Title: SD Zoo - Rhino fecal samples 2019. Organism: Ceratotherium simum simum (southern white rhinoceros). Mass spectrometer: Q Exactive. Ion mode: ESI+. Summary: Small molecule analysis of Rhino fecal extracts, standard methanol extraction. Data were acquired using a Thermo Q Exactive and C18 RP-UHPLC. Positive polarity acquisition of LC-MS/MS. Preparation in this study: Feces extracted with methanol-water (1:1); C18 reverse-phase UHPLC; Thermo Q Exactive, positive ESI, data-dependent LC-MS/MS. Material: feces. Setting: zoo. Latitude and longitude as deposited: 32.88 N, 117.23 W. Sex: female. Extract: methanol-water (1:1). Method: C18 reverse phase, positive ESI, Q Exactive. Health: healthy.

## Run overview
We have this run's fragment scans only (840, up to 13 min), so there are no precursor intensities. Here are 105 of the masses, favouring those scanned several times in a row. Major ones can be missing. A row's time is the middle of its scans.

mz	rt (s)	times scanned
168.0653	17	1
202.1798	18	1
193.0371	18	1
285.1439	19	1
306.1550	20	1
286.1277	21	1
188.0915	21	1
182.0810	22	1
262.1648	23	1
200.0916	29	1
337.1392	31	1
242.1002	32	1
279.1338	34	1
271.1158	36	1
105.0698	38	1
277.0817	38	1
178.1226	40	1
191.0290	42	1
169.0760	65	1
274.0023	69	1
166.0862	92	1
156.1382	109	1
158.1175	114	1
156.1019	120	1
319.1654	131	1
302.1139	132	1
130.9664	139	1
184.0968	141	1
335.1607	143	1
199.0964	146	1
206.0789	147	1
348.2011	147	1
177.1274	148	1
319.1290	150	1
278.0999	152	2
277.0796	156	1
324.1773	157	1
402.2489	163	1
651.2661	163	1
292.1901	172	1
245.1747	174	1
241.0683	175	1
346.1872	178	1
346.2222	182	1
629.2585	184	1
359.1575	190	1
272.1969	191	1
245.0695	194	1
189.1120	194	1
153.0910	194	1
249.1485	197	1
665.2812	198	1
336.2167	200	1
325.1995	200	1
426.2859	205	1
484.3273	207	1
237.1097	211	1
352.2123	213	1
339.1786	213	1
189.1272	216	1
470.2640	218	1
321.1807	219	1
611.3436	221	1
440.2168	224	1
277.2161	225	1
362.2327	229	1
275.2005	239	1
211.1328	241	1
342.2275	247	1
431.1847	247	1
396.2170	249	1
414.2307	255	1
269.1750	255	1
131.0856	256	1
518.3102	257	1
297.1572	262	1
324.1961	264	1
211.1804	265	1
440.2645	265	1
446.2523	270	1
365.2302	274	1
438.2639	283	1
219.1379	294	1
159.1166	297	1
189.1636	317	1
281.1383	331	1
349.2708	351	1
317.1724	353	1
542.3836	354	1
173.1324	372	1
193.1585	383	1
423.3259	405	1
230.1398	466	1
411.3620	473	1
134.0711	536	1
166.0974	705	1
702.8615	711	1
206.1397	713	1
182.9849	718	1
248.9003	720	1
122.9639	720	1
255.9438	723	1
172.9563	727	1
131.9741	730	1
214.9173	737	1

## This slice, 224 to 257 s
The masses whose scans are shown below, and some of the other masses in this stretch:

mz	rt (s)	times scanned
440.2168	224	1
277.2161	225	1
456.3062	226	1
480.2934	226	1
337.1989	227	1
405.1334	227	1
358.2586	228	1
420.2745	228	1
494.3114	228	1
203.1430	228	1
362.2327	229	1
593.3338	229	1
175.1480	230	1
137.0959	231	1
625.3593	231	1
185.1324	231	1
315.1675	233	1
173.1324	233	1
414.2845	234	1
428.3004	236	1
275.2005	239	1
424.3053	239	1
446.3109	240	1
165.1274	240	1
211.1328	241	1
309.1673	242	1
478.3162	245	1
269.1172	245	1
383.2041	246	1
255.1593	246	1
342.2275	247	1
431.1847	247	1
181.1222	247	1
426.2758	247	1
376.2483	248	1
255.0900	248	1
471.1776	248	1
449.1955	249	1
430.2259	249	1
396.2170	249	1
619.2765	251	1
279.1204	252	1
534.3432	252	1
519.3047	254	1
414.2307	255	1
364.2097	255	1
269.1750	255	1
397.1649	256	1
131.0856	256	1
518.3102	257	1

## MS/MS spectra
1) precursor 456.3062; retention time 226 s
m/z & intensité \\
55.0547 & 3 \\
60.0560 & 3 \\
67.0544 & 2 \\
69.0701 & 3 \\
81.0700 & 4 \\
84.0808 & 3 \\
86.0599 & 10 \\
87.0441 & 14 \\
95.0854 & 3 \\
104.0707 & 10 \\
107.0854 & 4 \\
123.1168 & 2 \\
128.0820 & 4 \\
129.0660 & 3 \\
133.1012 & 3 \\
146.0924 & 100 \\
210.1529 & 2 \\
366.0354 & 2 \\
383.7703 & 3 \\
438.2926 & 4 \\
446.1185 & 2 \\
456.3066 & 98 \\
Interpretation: Tentative formulas, best first: C23H42N3O6+ 0.88. The first would be C23H41N3O6 as [M+H]+. Under C23H42N3O6+: peaks explained: 146.0924 C5H12N3O2+, 128.0820 C5H10N3O+, 107.0854 C8H11+, 104.0707 C4H10NO2+, 87.0441 C4H7O2+, 86.0599 C4H8NO+, 81.0700 C6H9+.

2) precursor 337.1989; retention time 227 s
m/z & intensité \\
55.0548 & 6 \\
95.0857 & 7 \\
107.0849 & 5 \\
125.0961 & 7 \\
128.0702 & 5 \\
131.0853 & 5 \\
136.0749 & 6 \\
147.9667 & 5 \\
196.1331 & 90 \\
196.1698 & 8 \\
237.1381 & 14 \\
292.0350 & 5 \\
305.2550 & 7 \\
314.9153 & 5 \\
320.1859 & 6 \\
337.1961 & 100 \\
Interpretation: Fragments with one fitting formula: 131.0853 C10H11+, 128.0702 C6H10NO2+, 125.0961 C8H13O+, 95.0857 C7H11+.

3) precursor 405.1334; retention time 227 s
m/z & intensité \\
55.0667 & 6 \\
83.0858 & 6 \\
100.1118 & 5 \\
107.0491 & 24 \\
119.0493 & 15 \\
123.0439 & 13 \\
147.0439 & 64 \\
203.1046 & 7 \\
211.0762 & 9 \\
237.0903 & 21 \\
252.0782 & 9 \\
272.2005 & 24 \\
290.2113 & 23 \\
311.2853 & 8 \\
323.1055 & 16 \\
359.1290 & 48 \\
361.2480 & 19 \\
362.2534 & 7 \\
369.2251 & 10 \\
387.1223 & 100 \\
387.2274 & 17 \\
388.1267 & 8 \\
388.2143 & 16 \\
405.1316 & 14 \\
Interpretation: C24H21O6+; most likely C24H20O6 as [M+H]+. No structure assigned. Estimated probability 0.82.
Annotated peaks:
- 83.0858 C6H11+
- 107.0491 C7H7O+
- 119.0493 C8H7O+
- 123.0439 C7H7O2+
- 147.0439 C9H7O2+
- 211.0762 C14H11O2+
- 237.0903 C16H13O2+
- 387.1223 C24H19O5+ (loss of H2O)
- 405.1316 precursor

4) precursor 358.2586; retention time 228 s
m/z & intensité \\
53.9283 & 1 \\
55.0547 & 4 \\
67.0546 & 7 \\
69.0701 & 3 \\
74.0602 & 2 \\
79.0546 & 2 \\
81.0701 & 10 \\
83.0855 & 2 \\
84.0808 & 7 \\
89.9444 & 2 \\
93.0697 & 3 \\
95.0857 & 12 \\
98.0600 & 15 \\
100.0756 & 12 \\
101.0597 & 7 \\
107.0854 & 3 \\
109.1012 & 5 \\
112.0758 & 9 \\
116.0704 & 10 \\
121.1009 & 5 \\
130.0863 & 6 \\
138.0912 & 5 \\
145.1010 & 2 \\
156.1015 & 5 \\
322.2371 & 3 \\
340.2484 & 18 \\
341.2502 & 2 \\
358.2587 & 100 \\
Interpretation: Ion formula C19H36NO5+; adduct and structure open. Estimated probability 1.00.
Annotated peaks:
- 55.0547 C4H7+
- 67.0546 C5H7+
- 69.0701 C5H9+
- 74.0602 C3H8NO+
- 79.0546 C6H7+
- 81.0701 C6H9+
- 83.0855 C6H11+
- 84.0808 C5H10N+
- 93.0697 C7H9+
- 95.0857 C7H11+
- 98.0600 C5H8NO+
- 100.0756 C5H10NO+
- 101.0597 C5H9O2+
- 107.0854 C8H11+
- 109.1012 C8H13+
- 112.0758 C6H10NO+
- 116.0704 C5H10NO2+
- 121.1009 C9H13+
- 130.0863 C6H12NO2+
- 138.0912 C8H12NO+
- 145.1010 C11H13+
- 156.1015 C8H14NO2+
- 322.2371 C19H32NO3+ (loss of 2 H2O)
- 340.2484 C19H34NO4+ (loss of H2O)
- 358.2587 precursor

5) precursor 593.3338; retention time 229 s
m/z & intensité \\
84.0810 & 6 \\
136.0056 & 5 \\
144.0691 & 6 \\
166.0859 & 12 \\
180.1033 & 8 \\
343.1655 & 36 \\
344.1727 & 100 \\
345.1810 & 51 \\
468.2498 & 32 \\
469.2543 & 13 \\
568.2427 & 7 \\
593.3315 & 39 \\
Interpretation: C33H45N4O6+; most likely C33H44N4O6 as [M+H]+. No structure assigned. Estimated probability 0.97. Class: Tetrapyrroles and derivatives.
Annotated peaks:
- 84.0810 C5H10N+
- 166.0859 C9H12NO2+
- 343.1655 C19H23N2O4+
- 344.1727 C19H24N2O4+•
- 345.1810 C19H25N2O4+
- 468.2498 C26H34N3O5+
- 593.3315 precursor
Ranked candidates for C33H44N4O6 [M+H]+:
- 49% Urobilinogen, CCC1=C(C)C(Cc2[nH]c(Cc3[nH]c(CC4NC(=O)C(C)=C4CC)c(C)c3CCC(=O)O)c(CCC(=O)O)c2C)NC1=O
- 4% CCC=C(C)C(CC1=NC(=Cc2[nH]c(CC3NC(=O)C(C)=C3CC)c(C)c2CCC(=O)O)C(CCC(=O)O)=C1C)NC=O
- 47% other

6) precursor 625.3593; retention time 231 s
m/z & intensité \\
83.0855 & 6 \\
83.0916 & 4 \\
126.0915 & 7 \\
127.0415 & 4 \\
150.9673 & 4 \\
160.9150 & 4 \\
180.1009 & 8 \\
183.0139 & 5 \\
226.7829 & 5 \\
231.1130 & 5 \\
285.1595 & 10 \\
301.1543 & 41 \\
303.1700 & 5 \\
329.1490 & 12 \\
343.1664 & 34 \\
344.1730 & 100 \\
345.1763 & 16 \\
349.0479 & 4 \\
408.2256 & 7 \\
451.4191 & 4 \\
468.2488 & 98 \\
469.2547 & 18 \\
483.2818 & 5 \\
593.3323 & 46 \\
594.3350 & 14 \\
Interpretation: C34H49N4O7+; most likely C34H48N4O7 as [M+H]+. No structure assigned. Estimated probability 0.97.
Annotated peaks:
- 83.0855 C6H11+
- 126.0915 C7H12NO+
- 183.0139 C5H3N4O4+
- 231.1130 C13H15N2O2+
- 285.1595 C17H21N2O2+
- 301.1543 C17H21N2O3+
- 303.1700 C17H23N2O3+
- 329.1490 C18H21N2O4+
- 344.1730 C19H24N2O4+•
- 468.2488 C26H34N3O5+
- 483.2818 C23H39N4O7+
- 593.3323 C33H45N4O6+ (loss of CH4O)

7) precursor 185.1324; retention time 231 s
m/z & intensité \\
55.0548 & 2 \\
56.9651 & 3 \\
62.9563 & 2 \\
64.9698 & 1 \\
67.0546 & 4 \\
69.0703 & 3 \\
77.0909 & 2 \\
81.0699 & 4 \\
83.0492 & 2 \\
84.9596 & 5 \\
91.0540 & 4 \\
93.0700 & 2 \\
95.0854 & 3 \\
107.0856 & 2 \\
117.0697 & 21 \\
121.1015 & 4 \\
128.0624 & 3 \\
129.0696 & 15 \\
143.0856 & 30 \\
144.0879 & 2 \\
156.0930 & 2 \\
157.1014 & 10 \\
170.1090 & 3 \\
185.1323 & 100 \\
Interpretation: Ion formula C14H17+; adduct and structure open. Estimated probability 1.00.
Annotated peaks:
- 55.0548 C4H7+
- 67.0546 C5H7+
- 69.0703 C5H9+
- 81.0699 C6H9+
- 91.0540 C7H7+ (loss of C7H10)
- 93.0700 C7H9+ (loss of C7H8)
- 95.0854 C7H11+ (loss of C7H6)
- 107.0856 C8H11+ (loss of C6H6)
- 117.0697 C9H9+ (loss of C5H8)
- 121.1015 C9H13+ (loss of C5H4)
- 129.0696 C10H9+ (loss of C4H8)
- 143.0856 C11H11+ (loss of C3H6)
- 157.1014 C12H13+ (loss of C2H4)
- 170.1090 C13H14+•
- 185.1323 precursor

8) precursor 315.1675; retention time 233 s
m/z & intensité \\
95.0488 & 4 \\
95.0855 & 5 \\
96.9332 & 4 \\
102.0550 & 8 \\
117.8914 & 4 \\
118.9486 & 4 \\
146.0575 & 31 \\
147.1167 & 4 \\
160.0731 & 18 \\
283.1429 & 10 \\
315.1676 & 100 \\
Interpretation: C16H24N2NaO3+; most likely C16H24N2O3 as [M+Na]+. No structure assigned. Estimated probability 0.74.
Annotated peaks:
- 95.0488 C6H7O+
- 95.0855 C7H11+
- 102.0550 C4H8NO2+
- 146.0575 C7H9NNaO+
- 147.1167 C11H15+
- 160.0731 C8H11NNaO+
- 315.1676 precursor
Ranked candidates for C16H24N2O3 [M+Na]+:
- 35% Carteolol, CC(C)(C)NCC(O)COc1cccc2c1CCC(=O)N2
- 65% other

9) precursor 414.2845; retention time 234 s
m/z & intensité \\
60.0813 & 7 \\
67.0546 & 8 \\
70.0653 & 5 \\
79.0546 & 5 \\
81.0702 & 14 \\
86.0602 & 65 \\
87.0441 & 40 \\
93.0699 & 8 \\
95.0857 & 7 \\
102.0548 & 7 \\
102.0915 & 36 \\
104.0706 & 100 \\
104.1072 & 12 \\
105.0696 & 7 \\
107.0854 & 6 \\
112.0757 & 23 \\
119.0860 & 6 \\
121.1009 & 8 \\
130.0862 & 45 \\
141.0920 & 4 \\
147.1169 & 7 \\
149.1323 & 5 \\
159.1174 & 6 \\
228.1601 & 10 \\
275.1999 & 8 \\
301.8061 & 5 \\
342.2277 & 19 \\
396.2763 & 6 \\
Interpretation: Tentative composition C22H40NO6+. Estimated probability 0.65.
Annotated peaks:
- 60.0813 C3H10N+
- 67.0546 C5H7+
- 70.0653 C4H8N+
- 79.0546 C6H7+
- 81.0702 C6H9+
- 86.0602 C4H8NO+
- 87.0441 C4H7O2+
- 93.0699 C7H9+
- 95.0857 C7H11+
- 102.0548 C4H8NO2+
- 102.0915 C5H12NO+
- 104.0706 C4H10NO2+
- 104.1072 C5H14NO+
- 105.0696 C8H9+
- 107.0854 C8H11+
- 112.0757 C6H10NO+
- 119.0860 C9H11+
- 121.1009 C9H13+
- 130.0862 C6H12NO2+
- 141.0920 C8H13O2+
- 147.1169 C11H15+
- 149.1323 C11H17+
- 159.1174 C12H15+
- 228.1601 C12H22NO3+
- 342.2277 C18H32NO5+ (loss of C4H8O)

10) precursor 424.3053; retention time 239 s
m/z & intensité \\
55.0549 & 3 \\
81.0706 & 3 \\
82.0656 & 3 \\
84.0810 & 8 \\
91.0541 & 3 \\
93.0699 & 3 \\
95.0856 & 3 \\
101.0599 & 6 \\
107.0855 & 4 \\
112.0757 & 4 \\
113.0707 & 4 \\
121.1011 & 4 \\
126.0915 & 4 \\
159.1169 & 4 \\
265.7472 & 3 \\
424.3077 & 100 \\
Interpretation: Tentative composition C24H42NO5+. Estimated probability 0.60.
Annotated peaks:
- 55.0549 C4H7+
- 81.0706 C6H9+
- 82.0656 C5H8N+
- 84.0810 C5H10N+
- 91.0541 C7H7+
- 93.0699 C7H9+
- 95.0856 C7H11+
- 101.0599 C5H9O2+
- 107.0855 C8H11+
- 112.0757 C6H10NO+
- 121.1011 C9H13+
- 126.0915 C7H12NO+
- 159.1169 C12H15+
- 424.3077 precursor

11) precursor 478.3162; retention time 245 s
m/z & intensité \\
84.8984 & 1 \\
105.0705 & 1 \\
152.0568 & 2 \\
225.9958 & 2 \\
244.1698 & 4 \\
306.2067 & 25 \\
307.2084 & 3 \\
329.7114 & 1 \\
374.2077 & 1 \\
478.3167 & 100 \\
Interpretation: Tentative formulas, best first: C27H44NO6+ 0.55. Under C27H44NO6+: peaks explained: 306.2067 C18H28NO3+, 244.1698 C16H22NO+, 105.0705 C8H9+.

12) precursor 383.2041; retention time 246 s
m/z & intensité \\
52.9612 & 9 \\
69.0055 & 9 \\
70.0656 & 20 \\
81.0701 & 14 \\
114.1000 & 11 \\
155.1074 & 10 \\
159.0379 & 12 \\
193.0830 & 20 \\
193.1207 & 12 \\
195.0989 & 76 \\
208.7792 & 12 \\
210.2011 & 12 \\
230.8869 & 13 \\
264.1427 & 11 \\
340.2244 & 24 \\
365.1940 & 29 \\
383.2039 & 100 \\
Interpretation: Mass differences fit H2O to 365.1940. Fragments with one fitting formula: 81.0701 C6H9+, 70.0656 C4H8N+. Often a marker: 70.0656 (proline immonium); isomers are possible.

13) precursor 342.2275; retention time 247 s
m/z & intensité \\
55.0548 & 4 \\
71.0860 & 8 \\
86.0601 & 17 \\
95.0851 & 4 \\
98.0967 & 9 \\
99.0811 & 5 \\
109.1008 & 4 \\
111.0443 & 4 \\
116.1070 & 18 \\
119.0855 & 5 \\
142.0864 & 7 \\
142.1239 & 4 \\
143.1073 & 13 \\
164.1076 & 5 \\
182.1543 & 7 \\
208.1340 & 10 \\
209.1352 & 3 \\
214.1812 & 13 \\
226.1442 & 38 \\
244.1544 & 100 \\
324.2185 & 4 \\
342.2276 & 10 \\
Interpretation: Tentative composition C18H32NO5+. Estimated probability 0.82.
Annotated peaks:
- 71.0860 C5H11+
- 86.0601 C4H8NO+
- 98.0967 C6H12N+
- 99.0811 C6H11O+
- 111.0443 C6H7O2+
- 116.1070 C6H14NO+
- 119.0855 C9H11+
- 142.0864 C7H12NO2+
- 143.1073 C8H15O2+
- 164.1076 C10H14NO+
- 182.1543 C11H20NO+
- 208.1340 C12H18NO2+
- 214.1812 C12H24NO2+
- 226.1442 C12H20NO3+
- 244.1544 C12H22NO4+ (loss of C6H10O)
- 342.2276 precursor

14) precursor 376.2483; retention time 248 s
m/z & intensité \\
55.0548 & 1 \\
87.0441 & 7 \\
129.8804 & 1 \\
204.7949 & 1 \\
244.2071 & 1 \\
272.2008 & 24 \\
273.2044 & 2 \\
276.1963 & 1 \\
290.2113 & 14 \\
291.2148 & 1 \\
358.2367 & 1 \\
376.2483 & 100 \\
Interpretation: Tentative composition C22H34NO4+. Estimated probability 0.60.
Annotated peaks:
- 87.0441 C4H7O2+
- 272.2008 C18H26NO+
- 290.2113 C18H28NO2+ (loss of C4H6O2)
- 376.2483 precursor

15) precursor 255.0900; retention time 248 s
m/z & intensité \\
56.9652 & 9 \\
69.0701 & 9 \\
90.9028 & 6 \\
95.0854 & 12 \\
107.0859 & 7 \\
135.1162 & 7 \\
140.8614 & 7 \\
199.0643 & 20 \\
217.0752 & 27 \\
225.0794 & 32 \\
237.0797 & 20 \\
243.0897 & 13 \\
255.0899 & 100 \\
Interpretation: Mass differences fit H2O to 237.0797, CH2O to 225.0794. Fragments with one fitting formula: 107.0859 C8H11+, 95.0854 C7H11+, 69.0701 C5H9+.

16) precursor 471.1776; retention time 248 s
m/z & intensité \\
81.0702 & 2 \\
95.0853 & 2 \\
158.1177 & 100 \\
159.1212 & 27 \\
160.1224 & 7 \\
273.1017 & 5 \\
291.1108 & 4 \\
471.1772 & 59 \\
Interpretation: Ion formula C27H28NaO6+; adduct and structure open. This ion alone may not settle the call. Some main peaks are unassigned, so the spectrum may be mixed.

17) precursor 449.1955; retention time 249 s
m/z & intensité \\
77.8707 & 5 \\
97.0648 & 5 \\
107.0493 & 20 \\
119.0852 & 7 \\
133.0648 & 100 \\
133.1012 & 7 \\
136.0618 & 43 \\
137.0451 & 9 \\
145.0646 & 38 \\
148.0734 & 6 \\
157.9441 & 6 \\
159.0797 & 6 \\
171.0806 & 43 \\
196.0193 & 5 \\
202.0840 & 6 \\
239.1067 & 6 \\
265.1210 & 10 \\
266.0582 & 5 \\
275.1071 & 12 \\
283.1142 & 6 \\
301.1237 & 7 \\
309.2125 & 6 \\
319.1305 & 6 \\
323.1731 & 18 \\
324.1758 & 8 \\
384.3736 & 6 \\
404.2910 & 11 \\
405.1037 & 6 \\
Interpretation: C27H29O6+; most likely C27H28O6 as [M+H]+. No structure assigned. A better scan would help confirm this. Estimated probability 0.84.
Annotated peaks:
- 97.0648 C6H9O+
- 107.0493 C7H7O+
- 119.0852 C9H11+
- 133.0648 C9H9O+
- 133.1012 C10H13+
- 137.0451 C4H9O5+
- 145.0646 C10H9O+
- 159.0797 C11H11O+
- 171.0806 C12H11O+
- 239.1067 C16H15O2+
- 275.1071 C19H15O2+

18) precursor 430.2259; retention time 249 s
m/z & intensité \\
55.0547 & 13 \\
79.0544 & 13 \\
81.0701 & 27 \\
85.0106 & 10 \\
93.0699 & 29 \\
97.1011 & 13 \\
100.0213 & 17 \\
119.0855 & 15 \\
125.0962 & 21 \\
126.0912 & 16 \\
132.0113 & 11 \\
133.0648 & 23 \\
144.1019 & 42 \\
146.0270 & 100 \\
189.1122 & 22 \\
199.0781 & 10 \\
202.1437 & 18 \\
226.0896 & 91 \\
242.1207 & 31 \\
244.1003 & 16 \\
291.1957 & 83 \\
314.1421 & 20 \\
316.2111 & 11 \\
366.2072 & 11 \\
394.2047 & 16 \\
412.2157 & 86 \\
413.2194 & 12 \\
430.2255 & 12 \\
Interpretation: Tentative composition C21H36NO6S+. Estimated probability 0.82.
Annotated peaks:
- 55.0547 C4H7+
- 79.0544 C6H7+
- 81.0701 C6H9+
- 85.0106 C4H5S+
- 93.0699 C7H9+
- 97.1011 C7H13+
- 100.0213 C4H6NS+
- 119.0855 C9H11+
- 125.0962 C8H13O+
- 126.0912 C7H12NO+
- 132.0113 C4H6NO2S+
- 133.0648 C9H9O+
- 144.1019 C7H14NO2+
- 146.0270 C5H8NO2S+
- 189.1122 C9H17O4+
- 199.0781 C10H15O2S+
- 202.1437 C10H20NO3+
- 226.0896 C11H16NO2S+
- 242.1207 C12H20NO2S+
- 244.1003 C11H18NO3S+
- 291.1957 C18H27O3+
- 314.1421 C15H24NO4S+
- 316.2111 C16H30NO5+
- 394.2047 C21H32NO4S+ (loss of 2 H2O)
- 412.2157 C21H34NO5S+ (loss of H2O)
- 430.2255 precursor

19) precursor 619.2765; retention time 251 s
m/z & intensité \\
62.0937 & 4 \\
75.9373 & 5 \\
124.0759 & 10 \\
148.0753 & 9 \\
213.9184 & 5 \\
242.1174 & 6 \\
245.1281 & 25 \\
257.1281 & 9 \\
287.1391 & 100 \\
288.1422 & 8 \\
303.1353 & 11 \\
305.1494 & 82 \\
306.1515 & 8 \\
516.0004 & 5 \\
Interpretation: C33H39N4O8+; most likely C33H38N4O8 as [M+H]+. No structure assigned. A better scan would help confirm this. Estimated probability 0.84.
Annotated peaks:
- 124.0759 C7H10NO+
- 148.0753 C9H10NO+
- 242.1174 C15H16NO2+
- 245.1281 C14H17N2O2+
- 257.1281 C15H17N2O2+
- 287.1391 C16H19N2O3+
- 305.1494 C16H21N2O4+
Ranked candidates for C33H38N4O8 [M+H]+:
- 16% C=CC1=C(C)C(Cc2[nH]c(C3c4[nH]c(CC5NC(=O)C(C)=C5CCO)c(C)c4C(=O)C3C(=O)O)c(CCC(=O)O)c2C)NC1=O (in silico)
- 84% other

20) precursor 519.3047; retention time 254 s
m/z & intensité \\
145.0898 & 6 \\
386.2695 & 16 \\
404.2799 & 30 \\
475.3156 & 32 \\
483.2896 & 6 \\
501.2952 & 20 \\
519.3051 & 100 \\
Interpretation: Mass differences fit H2O to 501.2952, CO2 to 475.3156.

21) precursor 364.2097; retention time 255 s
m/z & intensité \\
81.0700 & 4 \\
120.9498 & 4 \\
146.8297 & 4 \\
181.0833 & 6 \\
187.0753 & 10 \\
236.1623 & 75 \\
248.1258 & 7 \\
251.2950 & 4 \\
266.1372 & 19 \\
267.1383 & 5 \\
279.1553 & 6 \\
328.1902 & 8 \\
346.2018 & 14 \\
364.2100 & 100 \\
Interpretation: C18H31NNaO5+; most likely C18H31NO5 as [M+Na]+. No structure assigned. Estimated probability 0.71.
Annotated peaks:
- 81.0700 C6H9+
- 181.0833 C8H14NaO3+
- 187.0753 C12H11O2+
- 236.1623 C12H23NNaO2+
- 248.1258 C12H19NNaO3+
- 266.1372 C12H21NNaO4+ (loss of C6H10O)
- 364.2100 precursor

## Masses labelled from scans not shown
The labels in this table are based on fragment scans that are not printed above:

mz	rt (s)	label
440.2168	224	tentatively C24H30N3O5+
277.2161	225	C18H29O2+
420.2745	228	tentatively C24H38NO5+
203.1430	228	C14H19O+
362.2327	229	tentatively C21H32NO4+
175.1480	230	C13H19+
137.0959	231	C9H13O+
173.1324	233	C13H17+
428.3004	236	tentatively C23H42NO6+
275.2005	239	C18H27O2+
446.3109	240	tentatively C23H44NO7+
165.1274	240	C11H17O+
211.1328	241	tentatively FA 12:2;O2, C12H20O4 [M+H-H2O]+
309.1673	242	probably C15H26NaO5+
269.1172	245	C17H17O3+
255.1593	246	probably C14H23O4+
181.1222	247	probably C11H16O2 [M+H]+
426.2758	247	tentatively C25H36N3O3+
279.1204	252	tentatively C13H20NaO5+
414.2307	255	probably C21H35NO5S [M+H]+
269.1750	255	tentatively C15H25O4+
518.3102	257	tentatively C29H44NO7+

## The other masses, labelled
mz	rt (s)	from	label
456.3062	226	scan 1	unassigned
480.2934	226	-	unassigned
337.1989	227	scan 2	unassigned
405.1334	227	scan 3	probably C24H20O6 [M+H]+
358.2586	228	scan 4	C19H36NO5+
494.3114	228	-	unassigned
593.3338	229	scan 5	probably C33H44N4O6 [M+H]+
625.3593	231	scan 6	probably C34H48N4O7 [M+H]+
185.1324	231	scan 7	C14H17+
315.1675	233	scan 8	probably C16H24N2O3 [M+Na]+
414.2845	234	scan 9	tentatively C22H40NO6+
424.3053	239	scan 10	tentatively C24H42NO5+
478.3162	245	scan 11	unassigned
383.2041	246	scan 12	unassigned
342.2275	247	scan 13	tentatively C18H32NO5+
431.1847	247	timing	probably [M+H-H2O]+ of the molecule that gives 449.1955 (C27H28O6)
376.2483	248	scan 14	tentatively C22H34NO4+
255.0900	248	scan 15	unassigned
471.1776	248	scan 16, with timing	probably [M+Na]+ of the molecule that gives 449.1955 (C27H28O6)
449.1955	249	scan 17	probably C27H28O6 [M+H]+
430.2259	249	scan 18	tentatively C21H36NO6S+
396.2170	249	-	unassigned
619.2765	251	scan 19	probably C33H38N4O8 [M+H]+
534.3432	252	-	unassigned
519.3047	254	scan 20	unassigned
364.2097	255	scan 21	probably C18H31NO5 [M+Na]+
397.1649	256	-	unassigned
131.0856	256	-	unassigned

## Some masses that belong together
- At 249 s, 3 masses probably come from one molecule, C27H28O6: 449.1955 [M+H]+, 471.1776 [M+Na]+ and 431.1847 [M+H-H2O]+.